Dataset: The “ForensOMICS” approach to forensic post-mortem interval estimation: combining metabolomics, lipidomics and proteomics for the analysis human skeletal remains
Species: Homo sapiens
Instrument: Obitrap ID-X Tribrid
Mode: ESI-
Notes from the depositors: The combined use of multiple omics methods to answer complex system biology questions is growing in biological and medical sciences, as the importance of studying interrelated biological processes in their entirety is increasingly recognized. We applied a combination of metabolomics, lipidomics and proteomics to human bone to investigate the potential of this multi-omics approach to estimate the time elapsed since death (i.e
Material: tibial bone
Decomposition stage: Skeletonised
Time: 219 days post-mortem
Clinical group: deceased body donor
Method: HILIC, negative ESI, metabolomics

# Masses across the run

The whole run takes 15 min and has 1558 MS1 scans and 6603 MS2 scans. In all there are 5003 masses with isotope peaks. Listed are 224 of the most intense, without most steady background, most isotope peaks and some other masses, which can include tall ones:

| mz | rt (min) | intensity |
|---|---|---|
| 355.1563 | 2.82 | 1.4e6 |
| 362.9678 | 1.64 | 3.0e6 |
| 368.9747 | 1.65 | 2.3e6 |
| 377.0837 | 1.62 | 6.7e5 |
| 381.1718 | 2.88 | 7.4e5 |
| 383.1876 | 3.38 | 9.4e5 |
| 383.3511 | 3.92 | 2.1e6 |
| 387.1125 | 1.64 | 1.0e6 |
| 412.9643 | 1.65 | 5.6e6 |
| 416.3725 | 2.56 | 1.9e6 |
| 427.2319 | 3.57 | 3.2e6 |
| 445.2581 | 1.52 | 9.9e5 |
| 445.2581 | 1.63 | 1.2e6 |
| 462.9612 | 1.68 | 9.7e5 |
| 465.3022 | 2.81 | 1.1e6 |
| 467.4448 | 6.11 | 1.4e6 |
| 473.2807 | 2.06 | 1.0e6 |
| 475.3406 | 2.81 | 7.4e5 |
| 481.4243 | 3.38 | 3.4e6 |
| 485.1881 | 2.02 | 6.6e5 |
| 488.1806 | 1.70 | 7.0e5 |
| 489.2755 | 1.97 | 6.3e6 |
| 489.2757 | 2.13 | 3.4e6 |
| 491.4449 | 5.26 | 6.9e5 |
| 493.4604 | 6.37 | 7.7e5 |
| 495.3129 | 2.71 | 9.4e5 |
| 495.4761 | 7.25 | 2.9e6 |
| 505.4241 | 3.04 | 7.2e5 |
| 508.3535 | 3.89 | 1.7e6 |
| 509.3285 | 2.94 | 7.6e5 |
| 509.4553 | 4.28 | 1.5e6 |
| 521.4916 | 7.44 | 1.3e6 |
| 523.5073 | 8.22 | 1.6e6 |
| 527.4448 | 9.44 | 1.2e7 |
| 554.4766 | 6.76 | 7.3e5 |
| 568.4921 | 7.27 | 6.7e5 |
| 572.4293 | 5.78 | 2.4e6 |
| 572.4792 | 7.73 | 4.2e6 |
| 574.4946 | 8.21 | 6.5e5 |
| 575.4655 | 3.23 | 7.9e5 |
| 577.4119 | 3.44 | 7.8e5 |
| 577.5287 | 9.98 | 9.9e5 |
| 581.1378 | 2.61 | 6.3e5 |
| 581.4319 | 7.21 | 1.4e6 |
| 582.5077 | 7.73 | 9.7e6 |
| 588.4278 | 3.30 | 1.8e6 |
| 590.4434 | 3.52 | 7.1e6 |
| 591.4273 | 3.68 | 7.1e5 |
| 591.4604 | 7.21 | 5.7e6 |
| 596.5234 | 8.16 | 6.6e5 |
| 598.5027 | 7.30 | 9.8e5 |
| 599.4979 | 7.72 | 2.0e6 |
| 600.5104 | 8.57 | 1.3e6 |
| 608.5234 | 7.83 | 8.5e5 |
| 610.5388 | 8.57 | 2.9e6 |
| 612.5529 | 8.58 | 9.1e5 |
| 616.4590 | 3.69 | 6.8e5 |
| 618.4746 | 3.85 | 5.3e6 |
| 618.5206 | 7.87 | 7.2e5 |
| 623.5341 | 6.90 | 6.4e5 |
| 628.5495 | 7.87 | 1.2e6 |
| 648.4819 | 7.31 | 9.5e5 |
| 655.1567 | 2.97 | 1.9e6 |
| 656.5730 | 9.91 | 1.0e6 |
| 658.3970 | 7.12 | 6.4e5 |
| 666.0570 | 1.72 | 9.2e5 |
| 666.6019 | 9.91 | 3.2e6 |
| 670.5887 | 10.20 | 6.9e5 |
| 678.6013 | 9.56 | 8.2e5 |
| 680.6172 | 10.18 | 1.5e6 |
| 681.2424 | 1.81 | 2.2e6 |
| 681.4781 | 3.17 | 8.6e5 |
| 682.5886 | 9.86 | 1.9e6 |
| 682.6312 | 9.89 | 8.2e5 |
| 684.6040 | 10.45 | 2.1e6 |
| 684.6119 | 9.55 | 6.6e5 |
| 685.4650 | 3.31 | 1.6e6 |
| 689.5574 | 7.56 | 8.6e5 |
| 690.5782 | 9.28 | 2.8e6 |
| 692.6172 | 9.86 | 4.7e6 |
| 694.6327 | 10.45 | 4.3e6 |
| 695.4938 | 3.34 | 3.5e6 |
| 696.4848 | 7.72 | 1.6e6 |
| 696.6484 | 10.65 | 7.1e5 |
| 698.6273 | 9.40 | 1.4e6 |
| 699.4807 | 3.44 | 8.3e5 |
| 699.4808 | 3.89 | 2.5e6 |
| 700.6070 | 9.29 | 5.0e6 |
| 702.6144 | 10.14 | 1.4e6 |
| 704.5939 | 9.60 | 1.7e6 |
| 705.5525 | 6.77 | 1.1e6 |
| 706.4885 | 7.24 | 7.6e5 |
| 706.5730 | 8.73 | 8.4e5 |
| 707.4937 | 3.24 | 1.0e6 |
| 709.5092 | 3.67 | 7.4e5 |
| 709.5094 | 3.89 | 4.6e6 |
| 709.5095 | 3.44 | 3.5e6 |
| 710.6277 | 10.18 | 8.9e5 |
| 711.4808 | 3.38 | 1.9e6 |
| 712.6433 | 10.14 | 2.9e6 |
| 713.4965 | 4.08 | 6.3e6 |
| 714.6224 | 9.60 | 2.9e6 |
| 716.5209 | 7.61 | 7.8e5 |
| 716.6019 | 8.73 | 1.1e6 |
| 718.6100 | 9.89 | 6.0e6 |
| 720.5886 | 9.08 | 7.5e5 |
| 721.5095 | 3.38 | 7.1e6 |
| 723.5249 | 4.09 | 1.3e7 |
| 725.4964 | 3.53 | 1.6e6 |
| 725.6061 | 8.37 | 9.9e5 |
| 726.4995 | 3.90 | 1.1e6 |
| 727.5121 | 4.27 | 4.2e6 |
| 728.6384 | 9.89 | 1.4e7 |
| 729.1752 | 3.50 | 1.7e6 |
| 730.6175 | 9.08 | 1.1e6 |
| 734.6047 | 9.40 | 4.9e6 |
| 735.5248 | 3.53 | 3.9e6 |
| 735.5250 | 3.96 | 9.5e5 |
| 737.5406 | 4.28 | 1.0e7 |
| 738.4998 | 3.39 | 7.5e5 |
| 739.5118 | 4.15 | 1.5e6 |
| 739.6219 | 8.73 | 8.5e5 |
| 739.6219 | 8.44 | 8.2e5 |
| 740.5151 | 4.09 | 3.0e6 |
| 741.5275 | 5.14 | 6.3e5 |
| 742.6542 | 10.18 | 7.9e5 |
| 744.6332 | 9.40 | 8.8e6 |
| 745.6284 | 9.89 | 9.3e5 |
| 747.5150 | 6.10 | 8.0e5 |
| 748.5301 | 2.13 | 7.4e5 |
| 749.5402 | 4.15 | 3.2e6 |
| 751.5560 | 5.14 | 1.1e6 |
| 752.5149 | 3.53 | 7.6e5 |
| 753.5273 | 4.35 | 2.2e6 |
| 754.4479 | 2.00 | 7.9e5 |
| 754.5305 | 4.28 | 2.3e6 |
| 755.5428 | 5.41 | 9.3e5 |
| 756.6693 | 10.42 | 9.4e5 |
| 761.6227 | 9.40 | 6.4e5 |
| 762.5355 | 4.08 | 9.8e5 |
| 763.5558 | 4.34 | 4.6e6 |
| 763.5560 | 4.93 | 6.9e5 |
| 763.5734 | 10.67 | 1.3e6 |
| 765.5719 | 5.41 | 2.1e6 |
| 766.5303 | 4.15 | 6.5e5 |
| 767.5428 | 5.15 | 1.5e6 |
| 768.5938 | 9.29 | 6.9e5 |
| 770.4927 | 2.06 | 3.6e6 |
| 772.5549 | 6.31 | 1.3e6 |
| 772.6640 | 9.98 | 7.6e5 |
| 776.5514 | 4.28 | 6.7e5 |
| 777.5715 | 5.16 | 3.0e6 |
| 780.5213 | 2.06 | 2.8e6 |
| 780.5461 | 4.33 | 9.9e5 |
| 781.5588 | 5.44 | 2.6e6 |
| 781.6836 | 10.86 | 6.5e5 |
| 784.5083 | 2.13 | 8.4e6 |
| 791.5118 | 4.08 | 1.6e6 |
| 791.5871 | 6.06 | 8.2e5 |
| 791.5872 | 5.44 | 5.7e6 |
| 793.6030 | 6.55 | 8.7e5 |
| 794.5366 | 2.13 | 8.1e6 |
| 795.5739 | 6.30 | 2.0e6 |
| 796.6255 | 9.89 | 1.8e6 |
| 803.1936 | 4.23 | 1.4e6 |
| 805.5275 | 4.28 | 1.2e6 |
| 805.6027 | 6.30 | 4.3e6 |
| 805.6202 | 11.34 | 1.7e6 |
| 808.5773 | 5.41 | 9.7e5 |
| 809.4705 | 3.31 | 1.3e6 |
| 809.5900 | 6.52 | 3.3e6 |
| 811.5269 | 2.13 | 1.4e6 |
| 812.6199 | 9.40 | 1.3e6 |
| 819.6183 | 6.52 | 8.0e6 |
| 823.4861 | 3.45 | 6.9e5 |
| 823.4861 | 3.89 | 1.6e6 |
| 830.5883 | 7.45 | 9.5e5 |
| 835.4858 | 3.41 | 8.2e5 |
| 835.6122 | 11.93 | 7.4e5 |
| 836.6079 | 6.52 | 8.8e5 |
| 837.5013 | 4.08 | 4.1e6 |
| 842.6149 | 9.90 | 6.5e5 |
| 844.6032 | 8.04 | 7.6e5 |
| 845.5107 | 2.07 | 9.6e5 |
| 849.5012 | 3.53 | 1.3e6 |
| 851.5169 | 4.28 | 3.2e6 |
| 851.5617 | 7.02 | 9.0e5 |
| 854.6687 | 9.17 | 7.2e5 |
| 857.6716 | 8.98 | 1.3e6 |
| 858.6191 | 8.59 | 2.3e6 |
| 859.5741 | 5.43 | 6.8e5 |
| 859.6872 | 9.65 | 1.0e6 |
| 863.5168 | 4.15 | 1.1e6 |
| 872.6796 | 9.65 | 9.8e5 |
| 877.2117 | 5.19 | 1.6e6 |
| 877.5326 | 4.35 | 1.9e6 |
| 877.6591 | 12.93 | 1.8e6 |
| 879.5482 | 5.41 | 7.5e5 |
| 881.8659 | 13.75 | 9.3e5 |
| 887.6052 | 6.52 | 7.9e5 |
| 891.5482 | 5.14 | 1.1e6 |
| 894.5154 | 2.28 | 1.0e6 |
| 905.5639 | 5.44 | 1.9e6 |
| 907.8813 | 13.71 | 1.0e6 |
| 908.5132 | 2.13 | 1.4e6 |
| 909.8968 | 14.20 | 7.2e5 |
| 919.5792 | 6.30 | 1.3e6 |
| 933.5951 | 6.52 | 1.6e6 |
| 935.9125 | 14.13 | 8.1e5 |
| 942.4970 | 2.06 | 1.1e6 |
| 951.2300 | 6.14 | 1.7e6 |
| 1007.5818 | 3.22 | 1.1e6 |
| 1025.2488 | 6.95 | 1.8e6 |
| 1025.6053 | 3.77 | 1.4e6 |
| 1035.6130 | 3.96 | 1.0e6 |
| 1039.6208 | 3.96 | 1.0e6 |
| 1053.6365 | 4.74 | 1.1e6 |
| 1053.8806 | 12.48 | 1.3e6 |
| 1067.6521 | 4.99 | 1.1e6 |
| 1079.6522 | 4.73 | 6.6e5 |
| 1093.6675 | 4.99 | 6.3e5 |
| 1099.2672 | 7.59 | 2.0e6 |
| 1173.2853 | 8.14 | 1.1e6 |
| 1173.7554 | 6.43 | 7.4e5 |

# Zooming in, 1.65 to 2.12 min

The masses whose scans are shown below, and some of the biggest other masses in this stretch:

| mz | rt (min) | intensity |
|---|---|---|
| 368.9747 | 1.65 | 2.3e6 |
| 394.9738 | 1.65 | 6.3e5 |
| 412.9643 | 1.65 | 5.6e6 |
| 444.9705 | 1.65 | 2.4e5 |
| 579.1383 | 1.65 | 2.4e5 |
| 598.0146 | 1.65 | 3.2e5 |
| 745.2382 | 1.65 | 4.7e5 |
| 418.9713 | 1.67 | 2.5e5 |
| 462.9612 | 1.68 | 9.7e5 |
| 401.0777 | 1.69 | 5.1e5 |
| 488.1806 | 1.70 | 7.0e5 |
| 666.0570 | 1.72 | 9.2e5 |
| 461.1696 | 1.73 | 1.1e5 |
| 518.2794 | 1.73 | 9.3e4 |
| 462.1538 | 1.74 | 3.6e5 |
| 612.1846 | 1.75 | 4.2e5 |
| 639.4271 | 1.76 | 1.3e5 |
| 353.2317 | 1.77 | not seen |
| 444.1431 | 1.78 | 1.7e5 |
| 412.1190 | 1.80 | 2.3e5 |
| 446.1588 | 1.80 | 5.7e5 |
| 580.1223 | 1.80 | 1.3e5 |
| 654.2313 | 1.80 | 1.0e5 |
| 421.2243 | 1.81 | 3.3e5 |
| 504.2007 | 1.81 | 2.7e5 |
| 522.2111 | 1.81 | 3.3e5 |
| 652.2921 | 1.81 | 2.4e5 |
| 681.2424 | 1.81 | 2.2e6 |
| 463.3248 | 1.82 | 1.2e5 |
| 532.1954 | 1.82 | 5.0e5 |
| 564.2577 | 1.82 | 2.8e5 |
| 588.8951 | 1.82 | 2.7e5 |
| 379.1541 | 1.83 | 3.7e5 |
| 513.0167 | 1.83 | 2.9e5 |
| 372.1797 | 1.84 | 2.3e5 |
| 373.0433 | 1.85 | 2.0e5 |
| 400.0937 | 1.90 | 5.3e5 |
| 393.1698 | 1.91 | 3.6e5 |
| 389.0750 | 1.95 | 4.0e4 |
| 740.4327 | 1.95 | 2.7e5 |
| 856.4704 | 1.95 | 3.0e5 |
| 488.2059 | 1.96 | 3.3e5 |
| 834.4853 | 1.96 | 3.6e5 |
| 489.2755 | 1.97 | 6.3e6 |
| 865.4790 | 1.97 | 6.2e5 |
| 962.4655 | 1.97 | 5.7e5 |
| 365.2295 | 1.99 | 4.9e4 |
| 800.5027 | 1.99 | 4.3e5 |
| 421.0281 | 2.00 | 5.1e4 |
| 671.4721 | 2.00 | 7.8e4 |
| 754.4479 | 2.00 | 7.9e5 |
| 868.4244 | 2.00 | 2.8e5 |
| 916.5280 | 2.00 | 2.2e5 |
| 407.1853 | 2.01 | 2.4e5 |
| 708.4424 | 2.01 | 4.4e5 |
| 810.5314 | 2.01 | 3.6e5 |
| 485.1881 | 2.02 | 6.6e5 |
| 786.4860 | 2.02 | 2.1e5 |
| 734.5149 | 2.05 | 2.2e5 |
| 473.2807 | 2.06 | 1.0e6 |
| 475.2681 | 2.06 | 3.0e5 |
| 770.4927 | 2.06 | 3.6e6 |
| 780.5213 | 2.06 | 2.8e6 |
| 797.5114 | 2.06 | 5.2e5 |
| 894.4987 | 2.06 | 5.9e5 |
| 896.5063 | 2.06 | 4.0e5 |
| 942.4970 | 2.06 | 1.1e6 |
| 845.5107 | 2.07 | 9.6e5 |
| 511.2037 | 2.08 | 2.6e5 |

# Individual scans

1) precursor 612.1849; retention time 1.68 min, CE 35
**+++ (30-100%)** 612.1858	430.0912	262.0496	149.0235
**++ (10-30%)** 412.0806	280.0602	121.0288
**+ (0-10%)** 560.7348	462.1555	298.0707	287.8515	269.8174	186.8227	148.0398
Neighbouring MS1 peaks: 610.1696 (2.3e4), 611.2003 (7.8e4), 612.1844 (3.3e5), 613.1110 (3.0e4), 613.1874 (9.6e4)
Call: Candidate ion formulas, none certain: C27H35NO13P-, score 0.48.

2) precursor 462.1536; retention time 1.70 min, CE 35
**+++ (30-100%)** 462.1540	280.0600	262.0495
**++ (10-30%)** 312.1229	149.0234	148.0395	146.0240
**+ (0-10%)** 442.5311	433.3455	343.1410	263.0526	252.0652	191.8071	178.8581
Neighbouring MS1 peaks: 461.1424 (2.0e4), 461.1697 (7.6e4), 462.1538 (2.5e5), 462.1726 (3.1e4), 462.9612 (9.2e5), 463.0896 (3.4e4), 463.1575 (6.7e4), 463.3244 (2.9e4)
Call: Likely formula C26H25NO7 ([M-H]-, ion C26H24NO7-). Confidence 0.83.
Assigned peaks: 462.1540 = C26H24NO7- precursor | 312.1229 = C18H18NO4- | 280.0600 = C16H10NO4- | 252.0652 = C15H10NO3- | 149.0234 = C8H5O3- | 148.0395 = C8H6NO2-

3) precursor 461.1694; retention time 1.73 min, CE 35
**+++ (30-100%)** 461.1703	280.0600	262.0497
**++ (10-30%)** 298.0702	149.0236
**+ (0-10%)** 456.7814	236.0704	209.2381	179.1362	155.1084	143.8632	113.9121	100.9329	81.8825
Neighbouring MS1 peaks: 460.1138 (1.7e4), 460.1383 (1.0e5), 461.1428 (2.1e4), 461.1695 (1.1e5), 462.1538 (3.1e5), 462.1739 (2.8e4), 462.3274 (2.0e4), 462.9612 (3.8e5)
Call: Candidate ion formulas, none certain: C26H25N2O6-, score 0.09.

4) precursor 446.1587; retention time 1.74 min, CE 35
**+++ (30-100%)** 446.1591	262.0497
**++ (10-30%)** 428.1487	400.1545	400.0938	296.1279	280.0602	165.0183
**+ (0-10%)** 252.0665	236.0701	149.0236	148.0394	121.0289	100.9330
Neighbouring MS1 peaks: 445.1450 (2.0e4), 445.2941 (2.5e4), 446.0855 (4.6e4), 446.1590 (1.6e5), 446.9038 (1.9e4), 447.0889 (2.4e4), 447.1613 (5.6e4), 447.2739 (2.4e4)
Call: Ion formula probably C26H24NO6-. Confidence 0.55.
Assigned peaks: 446.1591 = C26H24NO6- precursor | 428.1487 = C26H22NO5- loss of H2O | 400.1545 = C25H22NO4- loss of CH2O2 | 296.1279 = C18H18NO3- | 280.0602 = C16H10NO4- | 252.0665 = C15H10NO3- | 236.0701 = C15H10NO2- | 165.0183 = C8H5O4- | 149.0236 = C8H5O3- | 148.0394 = C8H6NO2- | 121.0289 = C7H5O2-

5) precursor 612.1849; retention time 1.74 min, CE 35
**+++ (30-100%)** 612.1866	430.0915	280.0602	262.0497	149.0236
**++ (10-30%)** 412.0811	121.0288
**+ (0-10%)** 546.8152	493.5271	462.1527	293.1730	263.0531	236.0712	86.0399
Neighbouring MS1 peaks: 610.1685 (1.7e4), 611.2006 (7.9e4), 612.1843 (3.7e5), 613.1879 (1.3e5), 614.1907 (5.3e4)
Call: Candidate ion formulas, none certain: C34H30NO10-, score 0.38.

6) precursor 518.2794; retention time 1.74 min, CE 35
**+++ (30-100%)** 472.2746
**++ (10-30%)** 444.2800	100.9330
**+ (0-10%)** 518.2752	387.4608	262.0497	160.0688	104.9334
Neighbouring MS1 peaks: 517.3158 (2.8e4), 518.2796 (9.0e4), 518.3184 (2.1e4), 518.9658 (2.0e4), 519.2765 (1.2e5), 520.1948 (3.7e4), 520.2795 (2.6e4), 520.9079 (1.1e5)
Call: Ion formula probably C22H40N5O9-. Another ion of the same compound would help confirm this. Confidence 0.86.
Assigned peaks: 518.2752 = C22H40N5O9- precursor | 472.2746 = C21H38N5O7- loss of CH2O2 | 444.2800 = C20H38N5O6- loss of C2H2O3

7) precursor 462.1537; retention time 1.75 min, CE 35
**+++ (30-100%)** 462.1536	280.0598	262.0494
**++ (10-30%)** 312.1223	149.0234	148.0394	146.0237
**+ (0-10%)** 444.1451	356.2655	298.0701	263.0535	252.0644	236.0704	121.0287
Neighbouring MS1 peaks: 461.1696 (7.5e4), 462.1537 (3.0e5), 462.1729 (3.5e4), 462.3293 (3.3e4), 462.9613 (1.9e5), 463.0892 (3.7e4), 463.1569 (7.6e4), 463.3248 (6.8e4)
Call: Ion formula probably C26H24NO7-. Confidence 0.85.
Assigned peaks: 462.1536 = C26H24NO7- precursor | 444.1451 = C26H22NO6- loss of H2O | 312.1223 = C18H18NO4- | 298.0701 = C16H12NO5- | 280.0598 = C16H10NO4- | 252.0644 = C15H10NO3- | 236.0704 = C15H10NO2- | 149.0234 = C8H5O3- | 148.0394 = C8H6NO2- | 121.0287 = C7H5O2-

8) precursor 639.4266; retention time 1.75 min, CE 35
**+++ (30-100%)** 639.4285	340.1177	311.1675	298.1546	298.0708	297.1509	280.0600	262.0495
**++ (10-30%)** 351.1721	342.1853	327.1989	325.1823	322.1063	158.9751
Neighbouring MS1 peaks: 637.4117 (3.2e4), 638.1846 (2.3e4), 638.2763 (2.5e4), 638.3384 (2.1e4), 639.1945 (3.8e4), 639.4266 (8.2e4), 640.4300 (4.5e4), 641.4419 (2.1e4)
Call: Ion formula probably C36H61O9-. What was isolated is the M+2 isotope of that ion. Confidence 0.56.

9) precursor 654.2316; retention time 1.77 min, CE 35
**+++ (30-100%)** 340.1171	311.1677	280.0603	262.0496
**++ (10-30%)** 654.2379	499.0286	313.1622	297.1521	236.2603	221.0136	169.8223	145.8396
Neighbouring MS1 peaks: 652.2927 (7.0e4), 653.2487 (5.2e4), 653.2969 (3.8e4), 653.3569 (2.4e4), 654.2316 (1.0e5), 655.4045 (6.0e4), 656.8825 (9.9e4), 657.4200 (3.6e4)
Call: Candidate ion formulas, none certain: C30H41NO13P-, score 0.31.

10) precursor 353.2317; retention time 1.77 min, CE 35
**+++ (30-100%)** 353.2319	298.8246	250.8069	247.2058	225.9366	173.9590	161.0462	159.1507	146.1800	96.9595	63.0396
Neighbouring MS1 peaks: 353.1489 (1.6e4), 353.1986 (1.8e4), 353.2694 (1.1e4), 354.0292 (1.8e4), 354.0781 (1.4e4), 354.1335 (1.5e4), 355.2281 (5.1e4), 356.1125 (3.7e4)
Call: Ion formula probably C20H33O5-. A better scan would help confirm this.

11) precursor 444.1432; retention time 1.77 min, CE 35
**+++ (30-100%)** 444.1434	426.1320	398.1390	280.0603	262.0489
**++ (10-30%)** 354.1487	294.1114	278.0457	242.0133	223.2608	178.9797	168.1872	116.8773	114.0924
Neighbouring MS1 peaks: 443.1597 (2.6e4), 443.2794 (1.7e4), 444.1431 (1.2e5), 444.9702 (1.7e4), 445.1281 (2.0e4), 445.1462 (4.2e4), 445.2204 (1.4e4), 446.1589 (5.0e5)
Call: Ion formula probably C26H22NO6-. Another ion of the same compound would help confirm this. Confidence 0.84.
Assigned peaks: 444.1434 = C26H22NO6- precursor | 426.1320 = C26H20NO5- loss of H2O | 398.1390 = C25H20NO4- loss of CH2O2 | 354.1487 = C24H20NO2- loss of C2H2O4 | 294.1114 = C18H16NO3- | 280.0603 = C16H10NO4- | 114.0924 = C6H12NO-

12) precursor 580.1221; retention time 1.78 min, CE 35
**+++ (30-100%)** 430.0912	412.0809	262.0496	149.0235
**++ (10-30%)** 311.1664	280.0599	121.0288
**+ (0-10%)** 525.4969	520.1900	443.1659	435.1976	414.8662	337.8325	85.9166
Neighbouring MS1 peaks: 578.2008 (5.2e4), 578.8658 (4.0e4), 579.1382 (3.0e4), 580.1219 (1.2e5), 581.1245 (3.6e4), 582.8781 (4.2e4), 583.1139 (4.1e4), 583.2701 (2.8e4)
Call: Candidate ion formulas, none certain: C32H22NO10-, score 0.30.

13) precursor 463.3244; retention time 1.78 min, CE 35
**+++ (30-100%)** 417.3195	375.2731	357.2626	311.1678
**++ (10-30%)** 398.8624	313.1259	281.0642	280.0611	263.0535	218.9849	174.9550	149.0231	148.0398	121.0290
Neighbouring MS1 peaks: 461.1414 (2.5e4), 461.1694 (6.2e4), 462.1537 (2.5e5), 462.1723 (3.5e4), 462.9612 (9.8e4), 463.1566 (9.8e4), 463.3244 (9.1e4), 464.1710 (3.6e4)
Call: Neutral losses: CH2O2 to 417.3195. Candidate ion formulas, none certain: C24H47O8-, score 0.45. The spectrum may be mixed.

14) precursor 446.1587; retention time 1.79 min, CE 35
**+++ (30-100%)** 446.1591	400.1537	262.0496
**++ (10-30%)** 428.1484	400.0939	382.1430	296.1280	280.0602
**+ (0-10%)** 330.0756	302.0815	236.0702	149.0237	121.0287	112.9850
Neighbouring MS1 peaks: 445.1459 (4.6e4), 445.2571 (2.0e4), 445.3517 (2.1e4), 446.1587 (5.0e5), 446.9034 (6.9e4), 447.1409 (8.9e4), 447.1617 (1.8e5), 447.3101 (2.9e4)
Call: Ion formula probably C26H24NO6-. Confidence 0.55.
Assigned peaks: 446.1591 = C26H24NO6- precursor | 428.1484 = C26H22NO5- loss of H2O | 400.1537 = C25H22NO4- loss of CH2O2 | 382.1430 = C25H20NO3- loss of CH2O2 + H2O | 302.0815 = C19H12NO3- | 296.1280 = C18H18NO3- | 280.0602 = C16H10NO4- | 236.0702 = C15H10NO2- | 149.0237 = C8H5O3- | 121.0287 = C7H5O2-

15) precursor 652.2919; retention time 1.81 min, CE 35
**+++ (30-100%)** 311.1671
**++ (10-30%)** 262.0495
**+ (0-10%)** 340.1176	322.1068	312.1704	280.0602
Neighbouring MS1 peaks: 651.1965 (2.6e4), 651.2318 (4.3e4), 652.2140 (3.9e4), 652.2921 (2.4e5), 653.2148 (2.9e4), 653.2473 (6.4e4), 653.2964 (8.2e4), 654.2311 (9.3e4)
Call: Candidate ion formulas, none certain: C39H42NO8-, score 0.45.

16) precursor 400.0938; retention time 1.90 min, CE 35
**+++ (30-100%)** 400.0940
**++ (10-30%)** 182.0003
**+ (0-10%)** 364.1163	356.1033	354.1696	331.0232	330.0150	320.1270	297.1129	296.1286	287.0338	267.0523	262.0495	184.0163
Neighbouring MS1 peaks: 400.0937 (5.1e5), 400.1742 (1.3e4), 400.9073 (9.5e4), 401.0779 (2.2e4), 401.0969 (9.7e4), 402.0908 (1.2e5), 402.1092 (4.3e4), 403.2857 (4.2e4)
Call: Likely formula C21H20ClNO5 ([M-H]-, ion C21H19ClNO5-). Confidence 0.96.
Assigned peaks: 400.0940 = C21H19ClNO5- precursor | 364.1163 = C21H18NO5- loss of HCl | 356.1033 = C20H19ClNO3- loss of CO2 | 330.0150 = C16H9ClNO5- loss of C5H10 | 320.1270 = C20H18NO3- loss of CHClO2 | 297.1129 = C18H17O4- | 296.1286 = C18H18NO3- | 184.0163 = C8H7ClNO2- | 182.0003 = C8H5ClNO2-

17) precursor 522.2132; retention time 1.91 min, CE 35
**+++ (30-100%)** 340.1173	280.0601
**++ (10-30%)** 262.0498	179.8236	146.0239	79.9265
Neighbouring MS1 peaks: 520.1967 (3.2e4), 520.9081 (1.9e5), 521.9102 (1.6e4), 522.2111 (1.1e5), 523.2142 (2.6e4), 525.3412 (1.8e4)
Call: Candidate ion formulas, none certain: C29H32NO8-, score 0.50. If right, neutral C29H33NO8, [M-H]-. Assuming C29H32NO8-: peaks explained: 340.1173 C19H18NO5-, 280.0601 C16H10NO4-.

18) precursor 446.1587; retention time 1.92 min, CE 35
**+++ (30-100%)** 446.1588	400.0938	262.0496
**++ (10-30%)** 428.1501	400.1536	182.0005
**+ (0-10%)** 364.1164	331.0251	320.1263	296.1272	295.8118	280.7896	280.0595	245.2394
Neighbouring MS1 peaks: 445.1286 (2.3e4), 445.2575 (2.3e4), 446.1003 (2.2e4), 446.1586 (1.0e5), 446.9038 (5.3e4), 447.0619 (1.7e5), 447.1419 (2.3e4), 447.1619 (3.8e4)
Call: Ion formula probably C26H24NO6-. Confidence 0.55.
Assigned peaks: 446.1588 = C26H24NO6- precursor | 428.1501 = C26H22NO5- loss of H2O | 400.1536 = C25H22NO4- loss of CH2O2 | 364.1164 = C21H18NO5- loss of C5H6O | 320.1263 = C20H18NO3- | 296.1272 = C18H18NO3- | 280.0595 = C16H10NO4-

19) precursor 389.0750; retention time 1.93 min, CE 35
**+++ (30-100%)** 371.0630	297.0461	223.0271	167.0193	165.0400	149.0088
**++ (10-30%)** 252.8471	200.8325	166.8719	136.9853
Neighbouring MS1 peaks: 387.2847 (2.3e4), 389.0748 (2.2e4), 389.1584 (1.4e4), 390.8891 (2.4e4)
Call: Neutral losses: H2O to 371.0630. Candidate ion formulas, none certain: C14H18N2O9P-, score 0.61; C15H18ClN2O8-, score 0.08. If right, neutral C14H19N2O9P, [M-H]-. Assuming C14H18N2O9P-: assigned ions: 371.0630 C14H16N2O8P-, 297.0461 C8H14N2O8P-, 223.0271 C9H8N2O3P-, 165.0400 C5H9O6-, 149.0088 C4H5O6-.

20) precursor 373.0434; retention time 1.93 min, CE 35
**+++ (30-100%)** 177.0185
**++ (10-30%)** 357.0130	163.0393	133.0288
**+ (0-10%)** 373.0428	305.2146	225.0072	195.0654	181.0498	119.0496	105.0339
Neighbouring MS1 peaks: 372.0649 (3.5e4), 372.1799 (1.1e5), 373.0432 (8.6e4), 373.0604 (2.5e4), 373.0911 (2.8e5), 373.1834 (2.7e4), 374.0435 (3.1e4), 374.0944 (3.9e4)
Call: No confident match or formula. The spectrum may be mixed.

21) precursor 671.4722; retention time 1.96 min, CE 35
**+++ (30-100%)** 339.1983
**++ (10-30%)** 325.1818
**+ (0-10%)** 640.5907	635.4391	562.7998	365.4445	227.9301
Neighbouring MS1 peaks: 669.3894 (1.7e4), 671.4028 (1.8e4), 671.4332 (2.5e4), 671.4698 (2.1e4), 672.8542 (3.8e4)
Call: Candidate ion formulas, none certain: C44H63O5-, score 0.10. The spectrum may be mixed.

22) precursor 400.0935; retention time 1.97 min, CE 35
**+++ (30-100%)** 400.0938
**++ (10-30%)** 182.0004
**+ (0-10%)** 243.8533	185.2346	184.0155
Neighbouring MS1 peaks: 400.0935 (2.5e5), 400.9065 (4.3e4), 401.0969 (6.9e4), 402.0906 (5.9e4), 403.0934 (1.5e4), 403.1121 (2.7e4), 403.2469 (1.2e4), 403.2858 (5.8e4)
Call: Likely formula C21H20ClNO5 ([M-H]-, ion C21H19ClNO5-). A better scan would help confirm this. Confidence 0.92.
Assigned peaks: 400.0938 = C21H19ClNO5- precursor | 184.0155 = C8H7ClNO2- | 182.0004 = C8H5ClNO2-

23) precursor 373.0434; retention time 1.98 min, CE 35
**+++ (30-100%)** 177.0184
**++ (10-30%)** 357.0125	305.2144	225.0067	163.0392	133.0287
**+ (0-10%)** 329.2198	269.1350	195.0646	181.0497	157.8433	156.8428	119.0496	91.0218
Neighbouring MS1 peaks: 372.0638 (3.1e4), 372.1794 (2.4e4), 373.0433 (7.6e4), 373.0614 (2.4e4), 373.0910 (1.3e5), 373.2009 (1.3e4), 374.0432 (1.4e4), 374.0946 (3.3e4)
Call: Candidate ion formulas, none certain: C16H13N4O3S2-, score 0.32. The spectrum may be mixed.

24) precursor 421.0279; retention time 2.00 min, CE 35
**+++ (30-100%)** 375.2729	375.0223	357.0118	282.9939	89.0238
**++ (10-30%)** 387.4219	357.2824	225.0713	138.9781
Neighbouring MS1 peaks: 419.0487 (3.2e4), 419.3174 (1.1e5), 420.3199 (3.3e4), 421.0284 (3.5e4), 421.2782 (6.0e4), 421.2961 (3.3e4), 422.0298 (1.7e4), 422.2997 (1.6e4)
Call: Neutral losses: CH2O2 to 375.0223, CH2O2 + H2O to 357.0118. The spectrum may be mixed.

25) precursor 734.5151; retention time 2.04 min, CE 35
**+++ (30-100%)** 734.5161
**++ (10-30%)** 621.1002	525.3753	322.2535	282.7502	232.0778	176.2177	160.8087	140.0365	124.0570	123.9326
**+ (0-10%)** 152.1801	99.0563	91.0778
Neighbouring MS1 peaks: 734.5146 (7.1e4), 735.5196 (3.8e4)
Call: The ion is C38H68N7O7-. Another ion of the same compound would help confirm this.

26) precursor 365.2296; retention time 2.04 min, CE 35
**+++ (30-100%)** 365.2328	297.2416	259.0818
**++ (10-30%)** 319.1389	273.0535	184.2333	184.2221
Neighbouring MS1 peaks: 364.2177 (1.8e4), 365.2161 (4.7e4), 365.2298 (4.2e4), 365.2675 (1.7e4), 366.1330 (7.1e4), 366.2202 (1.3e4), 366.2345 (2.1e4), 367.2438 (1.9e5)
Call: Likely metal adduct ion. Confidence 0.54. The spectrum may be mixed.

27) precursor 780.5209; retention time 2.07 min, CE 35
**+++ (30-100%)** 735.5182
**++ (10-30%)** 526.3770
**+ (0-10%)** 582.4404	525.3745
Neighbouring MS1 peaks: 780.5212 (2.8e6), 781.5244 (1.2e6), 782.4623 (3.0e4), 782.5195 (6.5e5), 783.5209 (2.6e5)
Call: Comes out with scan 25, and the two masses fit one molecule, C38H69N7O7, as [M-H]- there and [M+HCOO]- here. So this ion is probably C39H70N7O9-.

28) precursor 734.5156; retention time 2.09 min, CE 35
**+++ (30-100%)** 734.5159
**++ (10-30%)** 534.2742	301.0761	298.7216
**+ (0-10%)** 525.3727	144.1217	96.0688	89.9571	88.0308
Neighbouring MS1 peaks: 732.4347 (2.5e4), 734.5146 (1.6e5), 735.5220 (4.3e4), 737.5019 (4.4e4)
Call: Elutes with scan 27, and the two masses fit one molecule, C38H69N7O7, as [M+HCOO]- there and [M-H]- here. So this ion is probably C38H68N7O7-.

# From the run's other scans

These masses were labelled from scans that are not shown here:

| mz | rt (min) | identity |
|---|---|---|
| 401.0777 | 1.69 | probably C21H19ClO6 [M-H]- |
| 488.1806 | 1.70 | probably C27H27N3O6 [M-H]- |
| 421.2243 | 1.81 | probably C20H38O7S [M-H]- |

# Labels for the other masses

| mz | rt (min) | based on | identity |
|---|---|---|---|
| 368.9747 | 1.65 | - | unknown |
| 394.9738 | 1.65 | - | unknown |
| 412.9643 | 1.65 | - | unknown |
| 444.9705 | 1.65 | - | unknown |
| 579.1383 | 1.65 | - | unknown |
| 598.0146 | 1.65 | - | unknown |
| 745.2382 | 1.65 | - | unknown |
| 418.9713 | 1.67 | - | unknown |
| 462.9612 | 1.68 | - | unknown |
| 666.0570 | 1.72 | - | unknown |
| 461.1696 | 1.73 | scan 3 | unknown |
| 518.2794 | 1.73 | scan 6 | tentatively C22H40N5O9- |
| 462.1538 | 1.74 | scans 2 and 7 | probably C26H25NO7 [M-H]- |
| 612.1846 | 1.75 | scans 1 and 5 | unknown |
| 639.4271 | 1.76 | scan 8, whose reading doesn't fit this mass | unknown |
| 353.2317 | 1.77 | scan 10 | tentatively C20H33O5- (not in the survey scan, so doubtful) |
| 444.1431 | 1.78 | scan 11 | tentatively C26H22NO6- |
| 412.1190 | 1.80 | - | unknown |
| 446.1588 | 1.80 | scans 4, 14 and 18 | tentatively C26H24NO6- |
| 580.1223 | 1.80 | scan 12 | unknown |
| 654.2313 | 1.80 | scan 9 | unknown |
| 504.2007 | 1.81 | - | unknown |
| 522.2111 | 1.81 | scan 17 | unknown |
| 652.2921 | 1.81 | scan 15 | unknown |
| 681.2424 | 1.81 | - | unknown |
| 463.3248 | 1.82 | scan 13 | unknown |
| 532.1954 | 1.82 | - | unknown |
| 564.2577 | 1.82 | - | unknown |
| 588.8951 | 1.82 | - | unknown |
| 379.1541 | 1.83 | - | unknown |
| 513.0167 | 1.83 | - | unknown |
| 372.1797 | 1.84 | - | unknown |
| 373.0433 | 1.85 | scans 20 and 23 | unknown |
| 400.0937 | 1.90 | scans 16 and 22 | probably C21H20ClNO5 [M-H]- |
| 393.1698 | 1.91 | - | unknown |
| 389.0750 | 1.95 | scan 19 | unknown |
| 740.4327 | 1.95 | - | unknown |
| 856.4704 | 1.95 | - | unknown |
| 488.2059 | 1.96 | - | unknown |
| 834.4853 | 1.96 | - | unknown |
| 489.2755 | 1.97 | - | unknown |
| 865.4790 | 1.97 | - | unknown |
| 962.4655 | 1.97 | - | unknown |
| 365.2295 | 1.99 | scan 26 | probably a metal adduct ion |
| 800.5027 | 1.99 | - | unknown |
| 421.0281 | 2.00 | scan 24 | unknown |
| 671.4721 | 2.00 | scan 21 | unknown |
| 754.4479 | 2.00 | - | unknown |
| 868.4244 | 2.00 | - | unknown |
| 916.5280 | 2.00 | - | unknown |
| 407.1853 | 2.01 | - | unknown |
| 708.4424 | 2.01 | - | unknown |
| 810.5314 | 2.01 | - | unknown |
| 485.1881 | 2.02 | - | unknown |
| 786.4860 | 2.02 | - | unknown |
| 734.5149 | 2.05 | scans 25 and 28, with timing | probably [M-H]- of the molecule that gives 780.5213 (C38H69N7O7) |
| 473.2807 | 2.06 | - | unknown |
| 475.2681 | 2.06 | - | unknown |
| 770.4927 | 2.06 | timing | probably [M+Cl]- of the molecule that gives 780.5213 (C38H69N7O7) |
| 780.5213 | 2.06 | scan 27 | probably C38H69N7O7 [M+HCOO]- |
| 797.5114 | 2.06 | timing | probably [M+NO3]- of the molecule that gives 780.5213 (C38H69N7O7) |
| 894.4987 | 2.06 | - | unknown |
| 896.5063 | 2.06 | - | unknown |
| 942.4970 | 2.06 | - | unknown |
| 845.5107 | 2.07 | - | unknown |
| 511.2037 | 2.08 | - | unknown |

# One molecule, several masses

- At 2.06 min, 4 masses probably come from one molecule, C38H69N7O7: 780.5213 [M+HCOO]-, 734.5149 [M-H]-, 770.4927 [M+Cl]- and 797.5114 [M+NO3]-.